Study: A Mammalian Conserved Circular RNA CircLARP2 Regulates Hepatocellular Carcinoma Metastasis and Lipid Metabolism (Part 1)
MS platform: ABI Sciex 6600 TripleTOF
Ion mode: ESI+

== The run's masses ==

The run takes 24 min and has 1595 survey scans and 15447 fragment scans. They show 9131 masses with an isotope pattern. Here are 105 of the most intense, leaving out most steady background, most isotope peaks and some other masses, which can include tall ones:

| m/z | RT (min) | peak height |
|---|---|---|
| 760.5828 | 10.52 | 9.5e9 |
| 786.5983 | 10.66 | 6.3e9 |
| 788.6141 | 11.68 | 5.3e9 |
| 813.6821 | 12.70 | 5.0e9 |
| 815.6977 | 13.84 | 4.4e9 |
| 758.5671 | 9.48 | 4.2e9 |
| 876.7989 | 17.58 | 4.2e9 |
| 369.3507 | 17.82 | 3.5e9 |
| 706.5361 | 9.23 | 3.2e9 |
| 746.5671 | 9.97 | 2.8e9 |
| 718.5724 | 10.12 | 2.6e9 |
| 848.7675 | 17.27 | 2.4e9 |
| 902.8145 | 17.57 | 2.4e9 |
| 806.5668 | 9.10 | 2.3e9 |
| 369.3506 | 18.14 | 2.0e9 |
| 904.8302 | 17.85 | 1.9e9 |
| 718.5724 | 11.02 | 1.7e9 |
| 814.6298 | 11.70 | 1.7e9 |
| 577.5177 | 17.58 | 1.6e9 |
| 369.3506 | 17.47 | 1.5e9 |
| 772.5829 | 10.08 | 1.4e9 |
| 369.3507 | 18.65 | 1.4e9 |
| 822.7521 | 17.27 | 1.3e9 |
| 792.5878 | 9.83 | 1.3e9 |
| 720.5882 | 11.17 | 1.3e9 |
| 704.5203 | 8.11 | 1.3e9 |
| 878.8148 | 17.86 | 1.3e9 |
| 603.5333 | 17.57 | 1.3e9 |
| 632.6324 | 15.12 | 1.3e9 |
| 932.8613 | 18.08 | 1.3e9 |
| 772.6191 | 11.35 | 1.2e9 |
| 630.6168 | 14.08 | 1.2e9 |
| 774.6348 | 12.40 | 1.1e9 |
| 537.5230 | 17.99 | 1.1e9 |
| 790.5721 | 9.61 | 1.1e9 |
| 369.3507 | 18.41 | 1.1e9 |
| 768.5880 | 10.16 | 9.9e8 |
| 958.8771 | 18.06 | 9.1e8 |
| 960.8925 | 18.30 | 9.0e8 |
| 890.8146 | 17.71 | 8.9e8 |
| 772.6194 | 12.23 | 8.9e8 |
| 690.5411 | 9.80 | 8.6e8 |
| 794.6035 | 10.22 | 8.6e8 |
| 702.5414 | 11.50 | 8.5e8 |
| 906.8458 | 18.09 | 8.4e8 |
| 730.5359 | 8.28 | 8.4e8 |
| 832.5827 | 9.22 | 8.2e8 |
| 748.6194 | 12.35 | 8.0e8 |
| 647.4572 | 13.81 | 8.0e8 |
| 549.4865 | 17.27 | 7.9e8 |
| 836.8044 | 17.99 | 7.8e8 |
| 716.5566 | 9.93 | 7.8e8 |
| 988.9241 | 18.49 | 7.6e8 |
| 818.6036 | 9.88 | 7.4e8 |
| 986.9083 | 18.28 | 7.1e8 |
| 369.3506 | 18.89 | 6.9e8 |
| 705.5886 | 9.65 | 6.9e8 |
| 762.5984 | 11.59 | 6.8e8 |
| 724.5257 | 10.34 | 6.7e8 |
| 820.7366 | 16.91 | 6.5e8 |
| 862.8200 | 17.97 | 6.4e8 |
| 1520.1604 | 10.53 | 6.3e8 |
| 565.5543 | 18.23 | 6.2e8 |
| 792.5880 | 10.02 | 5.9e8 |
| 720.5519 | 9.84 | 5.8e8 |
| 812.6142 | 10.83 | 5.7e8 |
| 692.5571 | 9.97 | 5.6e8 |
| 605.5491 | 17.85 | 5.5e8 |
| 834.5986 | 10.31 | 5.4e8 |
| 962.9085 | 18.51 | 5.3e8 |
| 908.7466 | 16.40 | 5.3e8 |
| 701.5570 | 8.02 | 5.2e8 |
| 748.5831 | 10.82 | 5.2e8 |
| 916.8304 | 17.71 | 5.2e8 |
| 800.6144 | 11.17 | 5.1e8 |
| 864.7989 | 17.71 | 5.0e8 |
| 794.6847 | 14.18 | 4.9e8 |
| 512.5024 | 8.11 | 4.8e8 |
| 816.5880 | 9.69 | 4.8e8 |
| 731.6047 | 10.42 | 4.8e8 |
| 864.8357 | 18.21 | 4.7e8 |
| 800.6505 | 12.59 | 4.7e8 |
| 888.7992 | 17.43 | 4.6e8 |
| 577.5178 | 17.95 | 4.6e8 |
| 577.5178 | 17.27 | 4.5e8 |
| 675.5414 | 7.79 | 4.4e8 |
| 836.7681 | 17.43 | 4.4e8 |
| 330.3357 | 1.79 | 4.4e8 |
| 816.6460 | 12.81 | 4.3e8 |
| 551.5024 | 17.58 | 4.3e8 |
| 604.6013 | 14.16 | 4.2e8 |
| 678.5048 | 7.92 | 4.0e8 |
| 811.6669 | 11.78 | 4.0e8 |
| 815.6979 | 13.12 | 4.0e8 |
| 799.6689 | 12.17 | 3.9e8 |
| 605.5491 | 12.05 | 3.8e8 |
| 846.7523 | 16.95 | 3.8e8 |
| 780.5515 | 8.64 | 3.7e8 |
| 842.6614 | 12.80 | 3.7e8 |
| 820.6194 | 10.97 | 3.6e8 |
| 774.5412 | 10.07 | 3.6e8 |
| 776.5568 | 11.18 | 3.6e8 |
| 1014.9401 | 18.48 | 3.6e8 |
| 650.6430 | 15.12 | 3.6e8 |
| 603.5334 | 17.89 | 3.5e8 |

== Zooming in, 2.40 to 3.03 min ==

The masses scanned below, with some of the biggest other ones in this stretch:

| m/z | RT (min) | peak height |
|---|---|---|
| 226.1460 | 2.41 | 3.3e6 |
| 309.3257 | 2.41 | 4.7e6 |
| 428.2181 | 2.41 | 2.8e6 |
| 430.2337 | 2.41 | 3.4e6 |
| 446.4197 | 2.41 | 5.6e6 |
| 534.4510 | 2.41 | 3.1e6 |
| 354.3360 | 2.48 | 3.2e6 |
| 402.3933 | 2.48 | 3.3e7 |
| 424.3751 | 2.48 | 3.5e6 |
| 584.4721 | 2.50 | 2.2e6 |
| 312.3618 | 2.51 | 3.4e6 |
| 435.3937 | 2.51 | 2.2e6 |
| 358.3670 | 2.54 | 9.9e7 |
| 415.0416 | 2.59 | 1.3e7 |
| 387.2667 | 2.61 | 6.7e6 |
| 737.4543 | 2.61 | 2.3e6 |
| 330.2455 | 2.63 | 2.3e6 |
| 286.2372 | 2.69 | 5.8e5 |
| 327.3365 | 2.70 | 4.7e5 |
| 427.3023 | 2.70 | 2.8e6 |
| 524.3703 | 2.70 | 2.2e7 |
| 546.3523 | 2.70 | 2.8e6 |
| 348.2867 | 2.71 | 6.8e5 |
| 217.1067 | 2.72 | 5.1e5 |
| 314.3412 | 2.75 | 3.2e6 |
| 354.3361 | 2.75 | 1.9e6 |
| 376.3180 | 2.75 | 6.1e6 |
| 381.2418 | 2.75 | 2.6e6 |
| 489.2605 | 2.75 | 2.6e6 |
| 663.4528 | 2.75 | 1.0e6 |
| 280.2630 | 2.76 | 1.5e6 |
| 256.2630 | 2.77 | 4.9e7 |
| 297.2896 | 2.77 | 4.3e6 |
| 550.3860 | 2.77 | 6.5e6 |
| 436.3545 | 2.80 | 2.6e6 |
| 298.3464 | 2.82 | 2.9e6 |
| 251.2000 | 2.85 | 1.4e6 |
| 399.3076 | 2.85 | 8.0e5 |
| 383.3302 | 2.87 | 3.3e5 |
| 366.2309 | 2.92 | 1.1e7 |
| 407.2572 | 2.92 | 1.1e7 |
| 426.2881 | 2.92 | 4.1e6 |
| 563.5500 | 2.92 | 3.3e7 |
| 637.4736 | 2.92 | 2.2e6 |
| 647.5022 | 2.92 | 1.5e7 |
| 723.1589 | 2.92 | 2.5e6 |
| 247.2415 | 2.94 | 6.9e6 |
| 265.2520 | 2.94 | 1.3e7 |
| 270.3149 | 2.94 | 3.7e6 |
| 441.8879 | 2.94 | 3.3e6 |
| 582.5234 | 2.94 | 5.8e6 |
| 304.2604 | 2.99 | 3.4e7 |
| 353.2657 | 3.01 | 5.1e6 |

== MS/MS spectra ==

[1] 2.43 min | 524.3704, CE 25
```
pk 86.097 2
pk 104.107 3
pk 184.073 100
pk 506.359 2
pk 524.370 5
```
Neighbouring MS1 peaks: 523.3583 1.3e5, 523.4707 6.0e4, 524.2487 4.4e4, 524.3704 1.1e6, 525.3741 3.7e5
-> Ion formula C26H55NO7P+; adduct and structure open. Likely class: Glycerophospholipids.
Annotated peaks:
  524.370 precursor
  184.073 C5H15NO4P+

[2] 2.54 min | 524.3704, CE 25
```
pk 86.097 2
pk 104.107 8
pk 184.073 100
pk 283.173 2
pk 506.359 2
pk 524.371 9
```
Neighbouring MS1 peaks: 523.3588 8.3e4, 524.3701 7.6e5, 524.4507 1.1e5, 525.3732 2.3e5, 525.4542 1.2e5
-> Level 3: LPC 18:0 | C26H54NO7P | [M+H]+.
Annotated peaks:
  524.371 precursor
  184.073 C5H15NO4P+
  104.107 C5H14NO+

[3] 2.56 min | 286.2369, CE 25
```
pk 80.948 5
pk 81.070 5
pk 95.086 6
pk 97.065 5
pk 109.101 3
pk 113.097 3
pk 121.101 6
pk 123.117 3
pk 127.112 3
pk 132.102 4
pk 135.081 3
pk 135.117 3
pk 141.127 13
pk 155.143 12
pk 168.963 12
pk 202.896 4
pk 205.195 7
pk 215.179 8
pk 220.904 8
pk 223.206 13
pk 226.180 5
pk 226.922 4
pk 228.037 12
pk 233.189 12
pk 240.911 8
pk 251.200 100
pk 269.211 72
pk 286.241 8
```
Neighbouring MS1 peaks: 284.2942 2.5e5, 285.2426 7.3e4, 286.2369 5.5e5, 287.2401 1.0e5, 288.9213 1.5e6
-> C16H32NO3+; most likely C16H28O3 as [M+NH4]+. No structure assigned.
Annotated peaks:
  286.241 precursor
  269.211 C16H29O3+
  251.200 C16H27O2+
  233.189 C16H25O+
  226.180 C13H24NO2+
  223.206 C15H27O+
  215.179 C16H23+
  205.195 C15H25+
  155.143 C10H19O+
  141.127 C9H17O+
  121.101 C9H13+
  97.065 C6H9O+
  95.086 C7H11+
  81.070 C6H9+

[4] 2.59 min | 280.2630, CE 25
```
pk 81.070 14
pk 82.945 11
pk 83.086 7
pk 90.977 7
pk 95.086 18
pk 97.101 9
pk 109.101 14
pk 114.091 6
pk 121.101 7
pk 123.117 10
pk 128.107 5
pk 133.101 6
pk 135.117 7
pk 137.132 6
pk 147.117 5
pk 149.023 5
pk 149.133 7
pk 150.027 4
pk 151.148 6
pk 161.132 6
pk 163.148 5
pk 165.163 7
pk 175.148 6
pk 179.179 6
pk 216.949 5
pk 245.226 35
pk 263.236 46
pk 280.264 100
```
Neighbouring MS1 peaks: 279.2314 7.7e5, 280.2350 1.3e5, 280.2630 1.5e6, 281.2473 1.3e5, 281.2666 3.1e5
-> Ion formula C18H34NO+; adduct and structure open.
Annotated peaks:
  280.264 precursor
  263.236 C18H31O+
  245.226 C18H29+
  179.179 C13H23+
  165.163 C12H21+
  163.148 C12H19+
  151.148 C11H19+
  149.133 C11H17+
  147.117 C11H15+
  137.132 C10H17+
  135.117 C10H15+
  133.101 C10H13+
  128.107 C7H14NO+
  123.117 C9H15+
  121.101 C9H13+
  114.091 C6H12NO+
  109.101 C8H13+
  97.101 C7H13+
  95.086 C7H11+
  83.086 C6H11+
  81.070 C6H9+

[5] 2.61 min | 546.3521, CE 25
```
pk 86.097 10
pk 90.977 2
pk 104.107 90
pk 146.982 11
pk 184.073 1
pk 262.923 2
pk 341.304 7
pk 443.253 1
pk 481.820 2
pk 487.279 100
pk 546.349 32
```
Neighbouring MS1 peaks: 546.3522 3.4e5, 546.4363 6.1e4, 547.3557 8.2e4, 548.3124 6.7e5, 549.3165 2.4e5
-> Appears at about the same time as scan 2, and the two masses fit one molecule, C26H54NO7P, as [M+H]+ there and [M+Na]+ here. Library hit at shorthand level: LPC 18:0 | C26H54NO7P | [M+Na]+. Belongs to lysophosphatidylcholine.
Annotated peaks:
  546.349 precursor
  487.279 C23H45NaO7P+
  443.253 C21H41NaO6P+
  146.982 C2H5NaO4P+
  104.107 C5H14NO+
  86.097 C5H12N+

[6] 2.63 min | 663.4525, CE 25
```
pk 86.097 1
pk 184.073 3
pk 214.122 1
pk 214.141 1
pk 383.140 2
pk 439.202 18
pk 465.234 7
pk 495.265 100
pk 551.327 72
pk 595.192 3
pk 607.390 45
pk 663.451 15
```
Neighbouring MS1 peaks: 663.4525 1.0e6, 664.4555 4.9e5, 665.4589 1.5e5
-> C42H63O4P, seen as [M+H]+. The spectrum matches Tris(2,4-di-tert-butylphenyl)phosphate, CC(C)(C)c1ccc(OP(=O)(Oc2ccc(C(C)(C)C)cc2C(C)(C)C)Oc2ccc(C(C)(C)C)cc2C(C)(C)C)c(C(C)(C)C)c1 (MSI level 2). Belongs to Organic acids and derivatives > Organic phosphoric acids and derivatives.
Annotated peaks:
  663.451 precursor
  607.390 C38H56O4P+
  551.327 C34H48O4P+
  495.265 C30H40O4P+
  439.202 C26H32O4P+
  383.140 C22H24O4P+

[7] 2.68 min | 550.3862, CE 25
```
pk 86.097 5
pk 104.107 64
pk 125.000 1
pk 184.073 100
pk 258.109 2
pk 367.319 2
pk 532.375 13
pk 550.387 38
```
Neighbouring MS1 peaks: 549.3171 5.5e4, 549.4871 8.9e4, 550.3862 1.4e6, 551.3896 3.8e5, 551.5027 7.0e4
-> Lipid: LPC 20:1 (C28H56NO7P, [M+H]+).
Annotated peaks:
  550.387 precursor
  532.375 C28H55NO6P+
  184.073 C5H15NO4P+
  104.107 C5H14NO+
  86.097 C5H12N+

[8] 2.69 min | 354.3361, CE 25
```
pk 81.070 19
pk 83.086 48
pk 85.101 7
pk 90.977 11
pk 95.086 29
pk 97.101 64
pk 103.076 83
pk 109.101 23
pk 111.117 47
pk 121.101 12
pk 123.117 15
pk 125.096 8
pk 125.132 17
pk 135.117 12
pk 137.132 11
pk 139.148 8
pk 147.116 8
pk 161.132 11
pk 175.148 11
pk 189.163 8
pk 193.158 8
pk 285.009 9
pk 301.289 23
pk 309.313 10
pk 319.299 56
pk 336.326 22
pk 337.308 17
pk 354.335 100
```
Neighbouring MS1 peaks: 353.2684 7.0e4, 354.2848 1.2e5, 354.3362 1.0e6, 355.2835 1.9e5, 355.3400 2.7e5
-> Ion formula C22H44NO2+; adduct and structure open.
Annotated peaks:
  354.335 precursor
  336.326 C22H42NO+
  319.299 C22H39O+
  301.289 C22H37+
  193.158 C13H21O+
  175.148 C13H19+
  161.132 C12H17+
  147.116 C11H15+
  139.148 C10H19+
  137.132 C10H17+
  135.117 C10H15+
  125.132 C9H17+
  125.096 C8H13O+
  123.117 C9H15+
  121.101 C9H13+
  111.117 C8H15+
  109.101 C8H13+
  103.076 C5H11O2+
  97.101 C7H13+
  95.086 C7H11+
  85.101 C6H13+
  83.086 C6H11+
  81.070 C6H9+

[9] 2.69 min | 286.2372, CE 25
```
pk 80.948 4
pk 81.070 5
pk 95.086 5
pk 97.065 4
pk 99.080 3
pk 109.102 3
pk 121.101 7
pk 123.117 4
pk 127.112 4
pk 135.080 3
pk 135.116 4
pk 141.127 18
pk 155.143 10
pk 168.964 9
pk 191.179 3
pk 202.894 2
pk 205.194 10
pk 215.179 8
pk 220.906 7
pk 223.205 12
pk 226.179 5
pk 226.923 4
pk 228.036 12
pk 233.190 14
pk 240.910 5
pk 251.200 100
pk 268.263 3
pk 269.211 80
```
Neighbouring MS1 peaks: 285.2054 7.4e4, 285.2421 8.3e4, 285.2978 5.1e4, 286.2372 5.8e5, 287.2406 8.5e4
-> C16H32NO3+; most likely C16H28O3 as [M+NH4]+. No structure assigned.
Annotated peaks:
  269.211 C16H29O3+
  251.200 C16H27O2+
  233.190 C16H25O+
  226.179 C13H24NO2+
  223.205 C15H27O+
  215.179 C16H23+
  155.143 C10H19O+
  141.127 C9H17O+
  121.101 C9H13+
  95.086 C7H11+
  81.070 C6H9+

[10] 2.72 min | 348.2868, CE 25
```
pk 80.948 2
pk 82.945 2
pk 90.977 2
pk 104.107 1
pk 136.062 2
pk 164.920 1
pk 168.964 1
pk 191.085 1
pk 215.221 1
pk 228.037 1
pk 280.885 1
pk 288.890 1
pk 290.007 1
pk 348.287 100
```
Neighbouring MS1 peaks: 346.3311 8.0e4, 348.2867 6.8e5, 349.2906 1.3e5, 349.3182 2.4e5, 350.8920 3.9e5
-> Ion formula C20H39NNaO2+; adduct and structure open. Another ion of the same compound would help confirm this.

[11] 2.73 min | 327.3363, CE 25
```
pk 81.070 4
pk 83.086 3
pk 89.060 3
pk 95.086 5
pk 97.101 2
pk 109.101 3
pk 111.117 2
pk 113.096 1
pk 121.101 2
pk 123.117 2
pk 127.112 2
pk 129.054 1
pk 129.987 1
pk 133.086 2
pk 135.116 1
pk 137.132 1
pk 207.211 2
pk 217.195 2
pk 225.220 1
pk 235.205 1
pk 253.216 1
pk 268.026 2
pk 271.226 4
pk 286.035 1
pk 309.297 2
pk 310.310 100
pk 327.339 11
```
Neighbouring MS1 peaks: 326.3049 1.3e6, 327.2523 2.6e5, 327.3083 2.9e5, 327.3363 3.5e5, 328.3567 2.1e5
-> C20H43N2O+; most likely C20H42N2O as [M+H]+. No structure assigned. Likely class: Fatty Acyls.
Annotated peaks:
  327.339 precursor
  310.310 C20H40NO+
  95.086 C7H11+

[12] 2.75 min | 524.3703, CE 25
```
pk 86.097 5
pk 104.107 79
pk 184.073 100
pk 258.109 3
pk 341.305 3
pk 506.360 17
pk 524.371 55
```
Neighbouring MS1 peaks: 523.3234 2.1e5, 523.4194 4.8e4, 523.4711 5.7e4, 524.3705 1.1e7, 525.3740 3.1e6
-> lysophosphatidylcholine; LPC 18:0; C26H54NO7P; [M+H]+.
Annotated peaks:
  524.371 precursor
  506.360 C26H53NO6P+
  184.073 C5H15NO4P+
  104.107 C5H14NO+
  86.097 C5H12N+

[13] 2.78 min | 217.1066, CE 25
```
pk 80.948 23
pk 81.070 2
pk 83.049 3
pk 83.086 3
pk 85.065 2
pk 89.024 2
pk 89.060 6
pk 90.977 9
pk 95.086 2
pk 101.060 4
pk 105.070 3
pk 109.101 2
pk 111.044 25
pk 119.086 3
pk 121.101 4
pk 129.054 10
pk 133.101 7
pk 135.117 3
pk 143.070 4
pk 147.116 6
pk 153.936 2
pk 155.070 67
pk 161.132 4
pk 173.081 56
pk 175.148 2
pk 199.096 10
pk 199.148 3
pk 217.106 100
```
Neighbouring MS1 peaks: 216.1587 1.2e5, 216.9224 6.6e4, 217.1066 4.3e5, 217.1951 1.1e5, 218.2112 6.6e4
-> Ion formula C10H17O5+; adduct and structure open.
Annotated peaks:
  217.106 precursor
  199.096 C10H15O4+
  173.081 C8H13O4+
  155.070 C8H11O3+
  143.070 C7H11O3+
  129.054 C6H9O3+
  121.101 C9H13+
  111.044 C6H7O2+
  101.060 C5H9O2+
  89.060 C4H9O2+
  83.086 C6H11+

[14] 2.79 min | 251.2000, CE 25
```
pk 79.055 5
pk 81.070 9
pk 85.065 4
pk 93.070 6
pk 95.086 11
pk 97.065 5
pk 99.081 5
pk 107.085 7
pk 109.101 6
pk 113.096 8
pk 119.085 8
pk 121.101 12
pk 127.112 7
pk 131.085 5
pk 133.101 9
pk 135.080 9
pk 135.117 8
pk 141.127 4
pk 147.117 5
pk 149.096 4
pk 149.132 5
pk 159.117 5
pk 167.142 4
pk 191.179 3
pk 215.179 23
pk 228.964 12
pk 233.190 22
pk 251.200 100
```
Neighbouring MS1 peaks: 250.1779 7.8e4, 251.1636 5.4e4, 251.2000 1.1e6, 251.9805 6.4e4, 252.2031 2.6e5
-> Ion formula C16H27O2+; adduct and structure open.
Annotated peaks:
  251.200 precursor
  233.190 C16H25O+
  215.179 C16H23+
  191.179 C14H23+
  167.142 C11H19O+
  149.132 C11H17+
  149.096 C10H13O+
  147.117 C11H15+
  141.127 C9H17O+
  135.117 C10H15+
  135.080 C9H11O+
  133.101 C10H13+
  131.085 C10H11+
  127.112 C8H15O+
  121.101 C9H13+
  119.085 C9H11+
  113.096 C7H13O+
  109.101 C8H13+
  107.085 C8H11+
  99.081 C6H11O+
  97.065 C6H9O+
  95.086 C7H11+
  93.070 C7H9+
  85.065 C5H9O+
  81.070 C6H9+
  79.055 C6H7+

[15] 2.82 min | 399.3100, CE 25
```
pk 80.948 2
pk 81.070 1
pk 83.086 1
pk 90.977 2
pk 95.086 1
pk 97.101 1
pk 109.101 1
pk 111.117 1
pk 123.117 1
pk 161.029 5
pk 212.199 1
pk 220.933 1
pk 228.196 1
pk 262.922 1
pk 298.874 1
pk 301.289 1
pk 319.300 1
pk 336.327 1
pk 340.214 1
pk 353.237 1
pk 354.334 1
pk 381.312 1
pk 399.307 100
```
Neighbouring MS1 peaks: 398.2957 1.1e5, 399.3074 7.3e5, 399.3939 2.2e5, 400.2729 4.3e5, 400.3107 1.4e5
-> Small ions: 123.117 C9H15+, 111.117 C8H15+, 109.101 C8H13+, 97.101 C7H13+, 95.086 C7H11+, 83.086 C6H11+, 81.070 C6H9+. Formula: undetermined. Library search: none.

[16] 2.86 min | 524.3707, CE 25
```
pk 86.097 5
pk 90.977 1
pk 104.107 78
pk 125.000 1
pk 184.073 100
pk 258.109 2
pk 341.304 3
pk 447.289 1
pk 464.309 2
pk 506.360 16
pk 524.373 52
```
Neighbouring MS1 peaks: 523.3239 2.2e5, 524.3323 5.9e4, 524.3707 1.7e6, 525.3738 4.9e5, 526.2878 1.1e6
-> lysophosphatidylcholine; LPC 18:0; C26H54NO7P; [M+H]+.
Annotated peaks:
  524.373 precursor
  506.360 C26H53NO6P+
  184.073 C5H15NO4P+
  104.107 C5H14NO+
  86.097 C5H12N+

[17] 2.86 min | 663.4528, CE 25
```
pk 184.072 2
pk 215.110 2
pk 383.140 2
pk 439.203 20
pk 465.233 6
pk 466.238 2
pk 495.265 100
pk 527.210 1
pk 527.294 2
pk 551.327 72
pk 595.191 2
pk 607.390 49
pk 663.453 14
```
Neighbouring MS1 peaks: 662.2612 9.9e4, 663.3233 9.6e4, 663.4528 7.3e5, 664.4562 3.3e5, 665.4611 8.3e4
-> C42H63O4P, seen as [M+H]+. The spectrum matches Tris(2,4-di-tert-butylphenyl)phosphate, C(C)(C)(C)c1ccc(OP(=O)(Oc2ccc(C(C)(C)C)cc2C(C)(C)C)Oc2ccc(C(C)(C)C)cc2C(C)(C)C)c(C(C)(C)C)c1 (MSI level 2). Class: Organic acids and derivatives > Organic phosphoric acids and derivatives.
Annotated peaks:
  663.453 precursor
  607.390 C38H56O4P+
  551.327 C34H48O4P+
  495.265 C30H40O4P+
  439.203 C26H32O4P+
  383.140 C22H24O4P+

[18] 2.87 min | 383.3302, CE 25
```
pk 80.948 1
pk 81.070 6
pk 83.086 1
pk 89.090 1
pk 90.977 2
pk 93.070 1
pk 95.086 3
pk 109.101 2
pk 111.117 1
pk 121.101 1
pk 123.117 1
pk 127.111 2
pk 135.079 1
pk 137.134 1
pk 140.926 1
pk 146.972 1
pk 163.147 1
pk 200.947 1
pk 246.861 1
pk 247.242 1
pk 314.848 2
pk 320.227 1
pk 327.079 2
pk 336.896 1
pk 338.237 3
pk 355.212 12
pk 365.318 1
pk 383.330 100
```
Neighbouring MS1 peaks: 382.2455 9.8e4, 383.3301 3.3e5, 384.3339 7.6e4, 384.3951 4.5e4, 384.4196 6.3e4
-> Tentative composition C27H43O+.

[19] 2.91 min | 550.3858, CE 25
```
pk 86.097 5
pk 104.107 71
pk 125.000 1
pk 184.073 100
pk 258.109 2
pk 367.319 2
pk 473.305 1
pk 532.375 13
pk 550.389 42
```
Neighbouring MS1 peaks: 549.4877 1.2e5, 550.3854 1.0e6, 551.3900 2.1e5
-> Fragments are those of a lysophosphatidylcholine. Mass fits LPC 20:1, C28H56NO7P, as [M+H]+.
Annotated peaks:
  550.389 precursor
  532.375 C28H55NO6P+
  184.073 C5H15NO4P+
  104.107 C5H14NO+
  86.097 C5H12N+

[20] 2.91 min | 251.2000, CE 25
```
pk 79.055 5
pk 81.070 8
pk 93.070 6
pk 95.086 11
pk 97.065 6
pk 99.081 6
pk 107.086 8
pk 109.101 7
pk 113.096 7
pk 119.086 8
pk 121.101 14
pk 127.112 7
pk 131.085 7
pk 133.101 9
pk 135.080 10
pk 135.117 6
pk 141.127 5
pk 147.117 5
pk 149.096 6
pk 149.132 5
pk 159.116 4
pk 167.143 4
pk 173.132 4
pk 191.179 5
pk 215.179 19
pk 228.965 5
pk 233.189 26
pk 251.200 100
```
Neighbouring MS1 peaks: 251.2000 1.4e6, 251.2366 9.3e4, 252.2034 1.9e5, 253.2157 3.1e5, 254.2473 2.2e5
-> Ion formula C16H27O2+; adduct and structure open.
Annotated peaks:
  251.200 precursor
  233.189 C16H25O+
  215.179 C16H23+
  191.179 C14H23+
  173.132 C13H17+
  167.143 C11H19O+
  149.132 C11H17+
  149.096 C10H13O+
  147.117 C11H15+
  141.127 C9H17O+
  135.117 C10H15+
  135.080 C9H11O+
  133.101 C10H13+
  131.085 C10H11+
  127.112 C8H15O+
  121.101 C9H13+
  119.086 C9H11+
  113.096 C7H13O+
  109.101 C8H13+
  107.086 C8H11+
  99.081 C6H11O+
  97.065 C6H9O+
  95.086 C7H11+
  93.070 C7H9+
  81.070 C6H9+
  79.055 C6H7+

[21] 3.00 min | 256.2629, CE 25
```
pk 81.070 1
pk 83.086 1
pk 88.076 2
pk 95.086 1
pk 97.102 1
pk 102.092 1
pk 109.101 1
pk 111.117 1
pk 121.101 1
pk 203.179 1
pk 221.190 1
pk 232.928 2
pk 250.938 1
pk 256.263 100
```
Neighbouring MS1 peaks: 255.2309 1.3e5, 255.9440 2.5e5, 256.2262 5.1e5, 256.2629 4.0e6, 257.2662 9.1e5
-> Ion formula C16H34NO+; adduct and structure open.
Ranked candidates for C16H33NO [M+H]+:
  Palmitamide, CCCCCCCCCCCCCCCC(N)=O (14%)
  not listed (86%)
Annotated peaks:
  256.263 precursor
  121.101 C9H13+
  111.117 C8H15+
  109.101 C8H13+
  102.092 C5H12NO+
  97.102 C7H13+
  95.086 C7H11+
  88.076 C4H10NO+
  83.086 C6H11+
  81.070 C6H9+

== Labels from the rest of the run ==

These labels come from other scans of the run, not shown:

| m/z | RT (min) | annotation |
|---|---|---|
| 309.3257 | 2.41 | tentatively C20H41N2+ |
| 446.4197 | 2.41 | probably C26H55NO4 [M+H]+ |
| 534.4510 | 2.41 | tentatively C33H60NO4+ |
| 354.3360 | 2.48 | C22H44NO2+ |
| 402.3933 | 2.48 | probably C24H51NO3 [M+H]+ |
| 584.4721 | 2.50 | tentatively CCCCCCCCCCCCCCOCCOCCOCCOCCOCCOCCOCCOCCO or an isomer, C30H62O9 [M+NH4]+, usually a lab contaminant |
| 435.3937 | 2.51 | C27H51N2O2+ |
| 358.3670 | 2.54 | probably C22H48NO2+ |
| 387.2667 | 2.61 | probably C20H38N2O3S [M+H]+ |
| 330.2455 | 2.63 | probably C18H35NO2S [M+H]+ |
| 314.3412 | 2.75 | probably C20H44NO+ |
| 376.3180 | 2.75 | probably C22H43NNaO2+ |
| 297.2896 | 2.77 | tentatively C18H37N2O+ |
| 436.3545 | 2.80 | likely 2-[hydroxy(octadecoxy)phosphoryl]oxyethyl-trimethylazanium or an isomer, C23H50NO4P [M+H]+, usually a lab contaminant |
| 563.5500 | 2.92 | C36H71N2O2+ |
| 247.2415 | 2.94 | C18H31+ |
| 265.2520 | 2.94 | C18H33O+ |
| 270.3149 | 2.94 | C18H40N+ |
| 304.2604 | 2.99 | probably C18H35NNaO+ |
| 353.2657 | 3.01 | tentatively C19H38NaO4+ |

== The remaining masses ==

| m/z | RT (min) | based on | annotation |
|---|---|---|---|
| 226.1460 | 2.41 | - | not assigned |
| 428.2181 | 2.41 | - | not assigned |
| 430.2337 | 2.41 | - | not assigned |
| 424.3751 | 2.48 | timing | probably [M+Na]+ of the molecule that gives 402.3933 (C24H51NO3) |
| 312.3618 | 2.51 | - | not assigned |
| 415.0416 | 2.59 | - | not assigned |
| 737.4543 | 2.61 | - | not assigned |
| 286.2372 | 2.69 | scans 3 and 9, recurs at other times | probably C16H28O3 [M+NH4]+ (perhaps background, or a peak's tail) |
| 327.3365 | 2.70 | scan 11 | probably C20H42N2O [M+H]+ |
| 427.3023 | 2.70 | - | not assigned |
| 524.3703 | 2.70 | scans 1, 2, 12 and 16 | LPC 18:0, C26H54NO7P [M+H]+ |
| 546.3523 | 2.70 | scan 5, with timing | probably [M+Na]+ of the molecule that gives 524.3703 (LPC 18:0) |
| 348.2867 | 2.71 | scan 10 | probably C20H39NNaO2+ |
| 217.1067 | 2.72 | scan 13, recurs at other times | C10H17O5+ (perhaps background, or a peak's tail) |
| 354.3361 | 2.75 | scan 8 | C22H44NO2+ |
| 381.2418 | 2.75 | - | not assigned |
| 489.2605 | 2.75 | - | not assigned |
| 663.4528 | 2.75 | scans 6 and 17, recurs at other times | putatively Tris(2,4-di-tert-butylphenyl)phosphate, C42H63O4P [M+H]+, usually a lab contaminant (perhaps background, or a peak's tail) |
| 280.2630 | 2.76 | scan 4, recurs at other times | C18H34NO+ (perhaps background, or a peak's tail) |
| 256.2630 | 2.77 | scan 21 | C16H34NO+ |
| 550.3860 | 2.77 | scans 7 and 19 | LPC 20:1, C28H56NO7P [M+H]+ |
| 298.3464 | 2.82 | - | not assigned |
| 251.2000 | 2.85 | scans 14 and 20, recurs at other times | C16H27O2+ (perhaps background, or a peak's tail) |
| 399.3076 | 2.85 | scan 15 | not assigned |
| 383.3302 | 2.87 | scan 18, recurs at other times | tentatively C27H43O+ (perhaps background, or a peak's tail) |
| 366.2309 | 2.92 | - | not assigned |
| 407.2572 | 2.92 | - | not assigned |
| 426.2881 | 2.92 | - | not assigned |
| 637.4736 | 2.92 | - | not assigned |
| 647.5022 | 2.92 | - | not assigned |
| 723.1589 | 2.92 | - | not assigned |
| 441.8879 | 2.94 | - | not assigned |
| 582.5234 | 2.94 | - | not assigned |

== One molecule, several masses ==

- At 2.48 min, 2 masses probably come from one molecule, C24H51NO3: 402.3933 [M+H]+ and 424.3751 [M+Na]+.
- At 2.70 min, 2 masses probably come from one molecule, LPC 18:0 (C26H54NO7P): 524.3703 [M+H]+ and 546.3523 [M+Na]+.